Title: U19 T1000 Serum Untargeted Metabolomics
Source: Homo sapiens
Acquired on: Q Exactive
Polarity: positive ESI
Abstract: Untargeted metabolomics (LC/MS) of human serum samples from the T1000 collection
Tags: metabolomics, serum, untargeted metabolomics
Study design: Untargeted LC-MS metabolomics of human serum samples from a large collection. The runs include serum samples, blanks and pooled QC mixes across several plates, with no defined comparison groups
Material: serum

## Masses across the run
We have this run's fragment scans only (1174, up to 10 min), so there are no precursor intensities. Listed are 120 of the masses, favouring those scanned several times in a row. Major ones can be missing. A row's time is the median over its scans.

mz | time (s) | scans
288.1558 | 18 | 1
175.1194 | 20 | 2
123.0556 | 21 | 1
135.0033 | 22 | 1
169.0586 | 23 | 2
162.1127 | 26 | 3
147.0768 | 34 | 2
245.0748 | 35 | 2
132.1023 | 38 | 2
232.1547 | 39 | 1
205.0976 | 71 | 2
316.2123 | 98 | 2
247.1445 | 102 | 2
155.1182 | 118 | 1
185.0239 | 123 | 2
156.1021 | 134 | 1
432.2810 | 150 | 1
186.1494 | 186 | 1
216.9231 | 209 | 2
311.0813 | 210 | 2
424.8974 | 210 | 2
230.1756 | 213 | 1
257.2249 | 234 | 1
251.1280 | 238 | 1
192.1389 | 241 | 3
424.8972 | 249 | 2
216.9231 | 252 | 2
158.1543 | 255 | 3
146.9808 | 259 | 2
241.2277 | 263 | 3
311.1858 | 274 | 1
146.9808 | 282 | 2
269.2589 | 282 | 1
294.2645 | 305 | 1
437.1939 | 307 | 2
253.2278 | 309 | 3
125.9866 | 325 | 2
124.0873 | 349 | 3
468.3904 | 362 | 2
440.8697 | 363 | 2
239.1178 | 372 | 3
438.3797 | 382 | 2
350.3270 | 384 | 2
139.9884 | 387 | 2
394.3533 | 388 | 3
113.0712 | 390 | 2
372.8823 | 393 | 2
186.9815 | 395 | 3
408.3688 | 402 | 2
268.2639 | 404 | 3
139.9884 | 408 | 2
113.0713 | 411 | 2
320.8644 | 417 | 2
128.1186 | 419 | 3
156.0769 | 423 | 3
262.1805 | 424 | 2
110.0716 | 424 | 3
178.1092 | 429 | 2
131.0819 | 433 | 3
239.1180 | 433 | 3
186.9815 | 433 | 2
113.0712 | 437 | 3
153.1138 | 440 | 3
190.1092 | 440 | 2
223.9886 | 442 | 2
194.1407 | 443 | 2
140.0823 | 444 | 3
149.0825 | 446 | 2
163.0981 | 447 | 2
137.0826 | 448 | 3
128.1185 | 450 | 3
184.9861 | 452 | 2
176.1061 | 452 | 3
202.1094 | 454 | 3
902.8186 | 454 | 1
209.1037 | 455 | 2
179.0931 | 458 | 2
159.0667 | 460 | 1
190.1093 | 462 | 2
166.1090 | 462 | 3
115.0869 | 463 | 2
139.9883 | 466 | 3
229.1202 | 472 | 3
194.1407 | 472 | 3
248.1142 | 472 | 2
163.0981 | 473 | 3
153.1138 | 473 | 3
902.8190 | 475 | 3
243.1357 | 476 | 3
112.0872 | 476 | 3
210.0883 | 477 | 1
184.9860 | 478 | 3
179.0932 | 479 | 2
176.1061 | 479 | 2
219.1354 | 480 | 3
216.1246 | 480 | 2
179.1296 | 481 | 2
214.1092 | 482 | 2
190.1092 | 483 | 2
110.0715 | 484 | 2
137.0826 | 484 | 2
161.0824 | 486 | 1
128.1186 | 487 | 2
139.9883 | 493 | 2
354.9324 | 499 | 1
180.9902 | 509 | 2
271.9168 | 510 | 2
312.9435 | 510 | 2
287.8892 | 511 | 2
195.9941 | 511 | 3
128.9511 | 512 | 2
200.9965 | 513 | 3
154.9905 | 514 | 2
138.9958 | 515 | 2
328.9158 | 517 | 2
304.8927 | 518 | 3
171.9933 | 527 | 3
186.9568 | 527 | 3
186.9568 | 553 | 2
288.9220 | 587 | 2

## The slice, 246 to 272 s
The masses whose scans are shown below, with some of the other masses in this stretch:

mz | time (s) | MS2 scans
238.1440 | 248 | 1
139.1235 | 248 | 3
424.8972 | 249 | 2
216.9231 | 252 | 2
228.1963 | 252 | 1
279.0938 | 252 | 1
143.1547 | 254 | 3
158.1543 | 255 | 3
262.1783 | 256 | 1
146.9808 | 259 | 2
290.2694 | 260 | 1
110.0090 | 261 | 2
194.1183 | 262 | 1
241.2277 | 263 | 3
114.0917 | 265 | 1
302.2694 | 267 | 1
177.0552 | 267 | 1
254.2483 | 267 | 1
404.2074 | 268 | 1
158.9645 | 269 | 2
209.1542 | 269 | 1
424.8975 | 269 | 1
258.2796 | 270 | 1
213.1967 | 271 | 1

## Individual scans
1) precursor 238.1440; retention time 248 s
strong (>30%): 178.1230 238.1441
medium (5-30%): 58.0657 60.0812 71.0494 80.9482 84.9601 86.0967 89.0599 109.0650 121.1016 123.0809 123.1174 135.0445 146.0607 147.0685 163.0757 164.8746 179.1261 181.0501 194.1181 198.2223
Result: Ion formula probably C13H20NO3+. Confidence 0.83.
Fragment ions: 58.0657 C3H8N+ | 60.0812 C3H10N+ | 71.0494 C4H7O+ | 86.0967 C5H12N+ | 109.0650 C7H9O+ | 121.1016 C9H13+ | 123.0809 C8H11O+ | 123.1174 C9H15+ | 135.0445 C8H7O2+ | 147.0685 C9H9NO+• | 163.0757 C10H11O2+ (loss of C3H9NO) | 178.1230 C11H16NO+ (loss of C2H4O2) | 194.1181 C11H16NO2+ (loss of C2H4O) | 238.1441 C13H20NO3+ precursor

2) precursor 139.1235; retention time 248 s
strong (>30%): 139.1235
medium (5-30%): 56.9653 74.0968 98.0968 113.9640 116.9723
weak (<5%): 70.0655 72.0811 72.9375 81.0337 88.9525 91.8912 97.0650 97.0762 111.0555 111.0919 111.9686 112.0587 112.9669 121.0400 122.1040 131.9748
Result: Ion formula probably C8H15N2+. This scan alone may not settle the call.

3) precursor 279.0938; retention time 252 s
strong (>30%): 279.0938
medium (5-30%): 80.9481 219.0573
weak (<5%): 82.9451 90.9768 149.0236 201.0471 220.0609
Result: Ion formula probably C18H16OP+.

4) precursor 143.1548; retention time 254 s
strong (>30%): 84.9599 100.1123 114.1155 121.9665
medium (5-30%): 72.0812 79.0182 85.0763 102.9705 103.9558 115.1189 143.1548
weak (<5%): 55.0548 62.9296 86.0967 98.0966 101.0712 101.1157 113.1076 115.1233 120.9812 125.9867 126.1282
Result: Likely formula C8H18N2 ([M+H]+, ion C8H19N2+). Confidence 0.75.
Fragment ions: 72.0812 C4H10N+ (loss of C4H9N) | 85.0763 C4H9N2+ (loss of C4H10) | 100.1123 C6H14N+ (loss of C2H5N) | 113.1076 C6H13N2+ (loss of C2H6) | 143.1548 C8H19N2+ precursor

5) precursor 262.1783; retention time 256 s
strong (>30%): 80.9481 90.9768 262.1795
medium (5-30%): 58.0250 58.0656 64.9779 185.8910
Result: Likely inorganic or metal-containing ion. This scan alone may not settle the call. Confidence 0.78.

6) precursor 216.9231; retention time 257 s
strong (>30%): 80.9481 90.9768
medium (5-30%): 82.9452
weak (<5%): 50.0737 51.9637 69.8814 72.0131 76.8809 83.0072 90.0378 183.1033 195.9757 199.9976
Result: Reads as salt cluster ion (C2O2ClF3Na3+). Confidence 0.97.

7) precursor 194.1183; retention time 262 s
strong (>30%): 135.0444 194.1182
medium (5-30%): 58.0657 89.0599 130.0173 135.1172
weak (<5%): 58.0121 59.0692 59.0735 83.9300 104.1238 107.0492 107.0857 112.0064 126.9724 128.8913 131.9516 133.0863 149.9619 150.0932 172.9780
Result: Ion formula probably C11H16NO2+. Confidence 0.62.
Fragment ions: 58.0657 C3H8N+ | 107.0492 C7H7O+ (loss of C4H9NO) | 107.0857 C8H11+ (loss of C3H5NO2) | 135.0444 C8H7O2+ (loss of C3H9N) | 135.1172 C10H15+ (loss of CHNO2) | 194.1182 C11H16NO2+ precursor
Chance of each structure: (3-carboxyphenyl)methyl-trimethylazanium, C[N+](C)(C)Cc1cccc(C(=O)O)c1 as [M]+ (34%) | (4-carboxyphenyl)methyl-trimethylazanium, C[N+](C)(C)Cc1ccc(C(=O)O)cc1 as [M]+ (12%) | 1,3-Benzodioxolylbutanamine, CCC(N)Cc1ccc2c(c1)OCO2 as [M+H]+ (5%) | something else (49%)

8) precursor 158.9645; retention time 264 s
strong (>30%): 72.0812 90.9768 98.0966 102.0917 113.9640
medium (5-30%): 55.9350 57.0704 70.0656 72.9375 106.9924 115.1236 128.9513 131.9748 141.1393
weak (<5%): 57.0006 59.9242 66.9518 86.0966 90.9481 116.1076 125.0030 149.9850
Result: Likely salt cluster ion. This scan alone may not settle the call. Confidence 0.78.

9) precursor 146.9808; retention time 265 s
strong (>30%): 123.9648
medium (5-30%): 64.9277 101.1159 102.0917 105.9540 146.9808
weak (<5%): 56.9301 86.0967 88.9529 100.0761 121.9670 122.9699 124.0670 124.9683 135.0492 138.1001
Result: Likely inorganic or metal-containing ion. Confidence 0.80.

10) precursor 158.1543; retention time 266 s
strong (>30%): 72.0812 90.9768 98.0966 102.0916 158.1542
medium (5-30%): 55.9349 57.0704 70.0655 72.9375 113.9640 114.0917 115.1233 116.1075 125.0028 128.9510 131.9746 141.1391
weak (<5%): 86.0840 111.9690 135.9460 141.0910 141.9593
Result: Likely formula C9H19NO ([M+H]+, ion C9H20NO+). Confidence 0.89.
Fragment ions: 57.0704 C4H9+ | 70.0655 C4H8N+ (loss of C5H12O) | 72.0812 C4H10N+ (loss of C5H10O) | 98.0966 C6H12N+ (loss of C3H8O) | 102.0916 C5H12NO+ (loss of C4H8) | 114.0917 C6H12NO+ (loss of C3H8) | 116.1075 C6H14NO+ (loss of C3H6) | 158.1542 C9H20NO+ precursor
Chance of each structure for C9H19NO [M+H]+: N-(2-methylpropyl)pentanamide, CCCCC(=O)NCC(C)C (11%) | 3-methyl-N-(2-methylpropyl)butanamide, CC(C)CNC(=O)CC(C)C (8%) | N,N-dibutylformamide, CCCCN(C=O)CCCC (4%) | something else (77%)

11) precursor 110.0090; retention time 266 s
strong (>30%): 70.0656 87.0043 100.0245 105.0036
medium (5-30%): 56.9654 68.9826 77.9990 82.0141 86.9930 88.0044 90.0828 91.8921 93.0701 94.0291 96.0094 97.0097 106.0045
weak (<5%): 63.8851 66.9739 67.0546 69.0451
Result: Reads as magnesium adduct ion (MgC3H4NO2+). Confidence 0.78.

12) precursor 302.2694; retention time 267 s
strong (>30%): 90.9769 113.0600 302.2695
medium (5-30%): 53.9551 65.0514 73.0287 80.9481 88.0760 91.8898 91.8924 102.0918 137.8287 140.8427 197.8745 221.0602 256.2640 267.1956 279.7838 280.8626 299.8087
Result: Ion formula probably C17H36NO3+. This scan alone may not settle the call.

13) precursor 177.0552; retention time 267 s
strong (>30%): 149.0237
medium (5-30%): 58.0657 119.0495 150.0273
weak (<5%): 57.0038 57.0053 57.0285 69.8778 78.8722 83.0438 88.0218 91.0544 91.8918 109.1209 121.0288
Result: Likely Monoethyl phthalate, CCOC(=O)c1ccccc1C(=O)O (C10H10O4, [M+H-H2O]+). Confidence 0.74.
Fragment ions: 119.0495 C8H7O+ (loss of C2H2O2) | 149.0237 C8H5O3+ (loss of C2H4)
Chance of each structure for C10H10O4 [M+H-H2O]+: Monoethyl phthalate, CCOC(=O)c1ccccc1C(=O)O (74%) | something else (26%)

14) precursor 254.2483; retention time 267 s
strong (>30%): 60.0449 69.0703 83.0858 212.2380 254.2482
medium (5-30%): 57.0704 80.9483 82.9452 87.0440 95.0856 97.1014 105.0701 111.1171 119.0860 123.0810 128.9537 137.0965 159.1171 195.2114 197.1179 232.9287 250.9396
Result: Likely formula C16H31NO ([M+H]+, ion C16H32NO+). Confidence 0.85.
Fragment ions: 57.0704 C4H9+ | 60.0449 C2H6NO+ | 69.0703 C5H9+ | 83.0858 C6H11+ | 95.0856 C7H11+ | 97.1014 C7H13+ | 105.0701 C8H9+ | 111.1171 C8H15+ | 119.0860 C9H11+ | 123.0810 C8H11O+ | 137.0965 C9H13O+ | 195.2114 C14H27+ (loss of C2H5NO) | 212.2380 C14H30N+ (loss of C2H2O) | 254.2482 C16H32NO+ precursor
Chance of each structure for C16H31NO [M+H]+: N-[(E)-tetradec-2-enyl]acetamide, CCCCCCCCCCCC=CCNC(C)=O (22%) | something else (78%)

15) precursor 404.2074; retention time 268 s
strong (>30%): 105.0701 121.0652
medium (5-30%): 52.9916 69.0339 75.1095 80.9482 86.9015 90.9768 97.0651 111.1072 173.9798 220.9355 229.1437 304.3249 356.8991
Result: Tentatively Cc1ccc(C2OC3COC(c4ccc(C)cc4)OC3C(C(O)CO)O2)cc1 (C22H26O6, [M+NH4]+). Confidence 0.60.
Fragment ions: 69.0339 C4H5O+ | 97.0651 C6H9O+ | 105.0701 C8H9+ | 121.0652 C8H9O+ | 229.1437 C12H21O4+
Chance of each structure for C22H26O6 [M+NH4]+: Cc1ccc(C2OC3COC(c4ccc(C)cc4)OC3C(C(O)CO)O2)cc1 (60%) | something else (40%)

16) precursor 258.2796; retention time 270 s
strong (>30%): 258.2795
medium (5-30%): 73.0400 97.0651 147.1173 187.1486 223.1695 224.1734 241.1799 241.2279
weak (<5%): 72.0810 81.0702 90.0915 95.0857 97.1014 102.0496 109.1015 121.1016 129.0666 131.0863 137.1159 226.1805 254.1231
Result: Ion formula probably C16H36NO+. This scan alone may not settle the call.

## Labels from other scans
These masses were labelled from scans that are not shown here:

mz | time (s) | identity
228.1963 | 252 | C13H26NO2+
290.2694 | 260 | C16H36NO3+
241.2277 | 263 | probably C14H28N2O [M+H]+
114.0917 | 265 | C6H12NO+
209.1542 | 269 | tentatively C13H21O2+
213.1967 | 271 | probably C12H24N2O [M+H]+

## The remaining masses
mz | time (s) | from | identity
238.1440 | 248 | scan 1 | tentatively C13H20NO3+
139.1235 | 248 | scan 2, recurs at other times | tentatively C8H15N2+ (perhaps background, or a peak's tail)
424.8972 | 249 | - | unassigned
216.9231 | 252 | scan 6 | probably a salt cluster ion
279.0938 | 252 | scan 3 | tentatively C18H16OP+
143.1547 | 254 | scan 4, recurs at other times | probably C8H18N2 [M+H]+ (perhaps background, or a peak's tail)
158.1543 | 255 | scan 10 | probably C9H19NO [M+H]+
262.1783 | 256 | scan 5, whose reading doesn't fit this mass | unassigned
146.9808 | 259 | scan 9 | probably an inorganic or metal-containing ion
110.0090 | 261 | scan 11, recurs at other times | probably a magnesium adduct ion (perhaps background, or a peak's tail)
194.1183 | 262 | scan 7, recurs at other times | tentatively C11H16NO2+ (perhaps background, or a peak's tail)
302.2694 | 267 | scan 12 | tentatively C17H36NO3+
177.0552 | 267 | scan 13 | likely Monoethyl phthalate, C10H10O4 [M+H-H2O]+, usually a lab contaminant
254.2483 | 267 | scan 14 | probably C16H31NO [M+H]+
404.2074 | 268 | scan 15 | tentatively Cc1ccc(C2OC3COC(c4ccc(C)cc4)OC3C(C(O)CO)O2)cc1, C22H26O6 [M+NH4]+
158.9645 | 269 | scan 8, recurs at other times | probably a salt cluster ion (perhaps background, or a peak's tail)
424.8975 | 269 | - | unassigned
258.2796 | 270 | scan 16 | tentatively C16H36NO+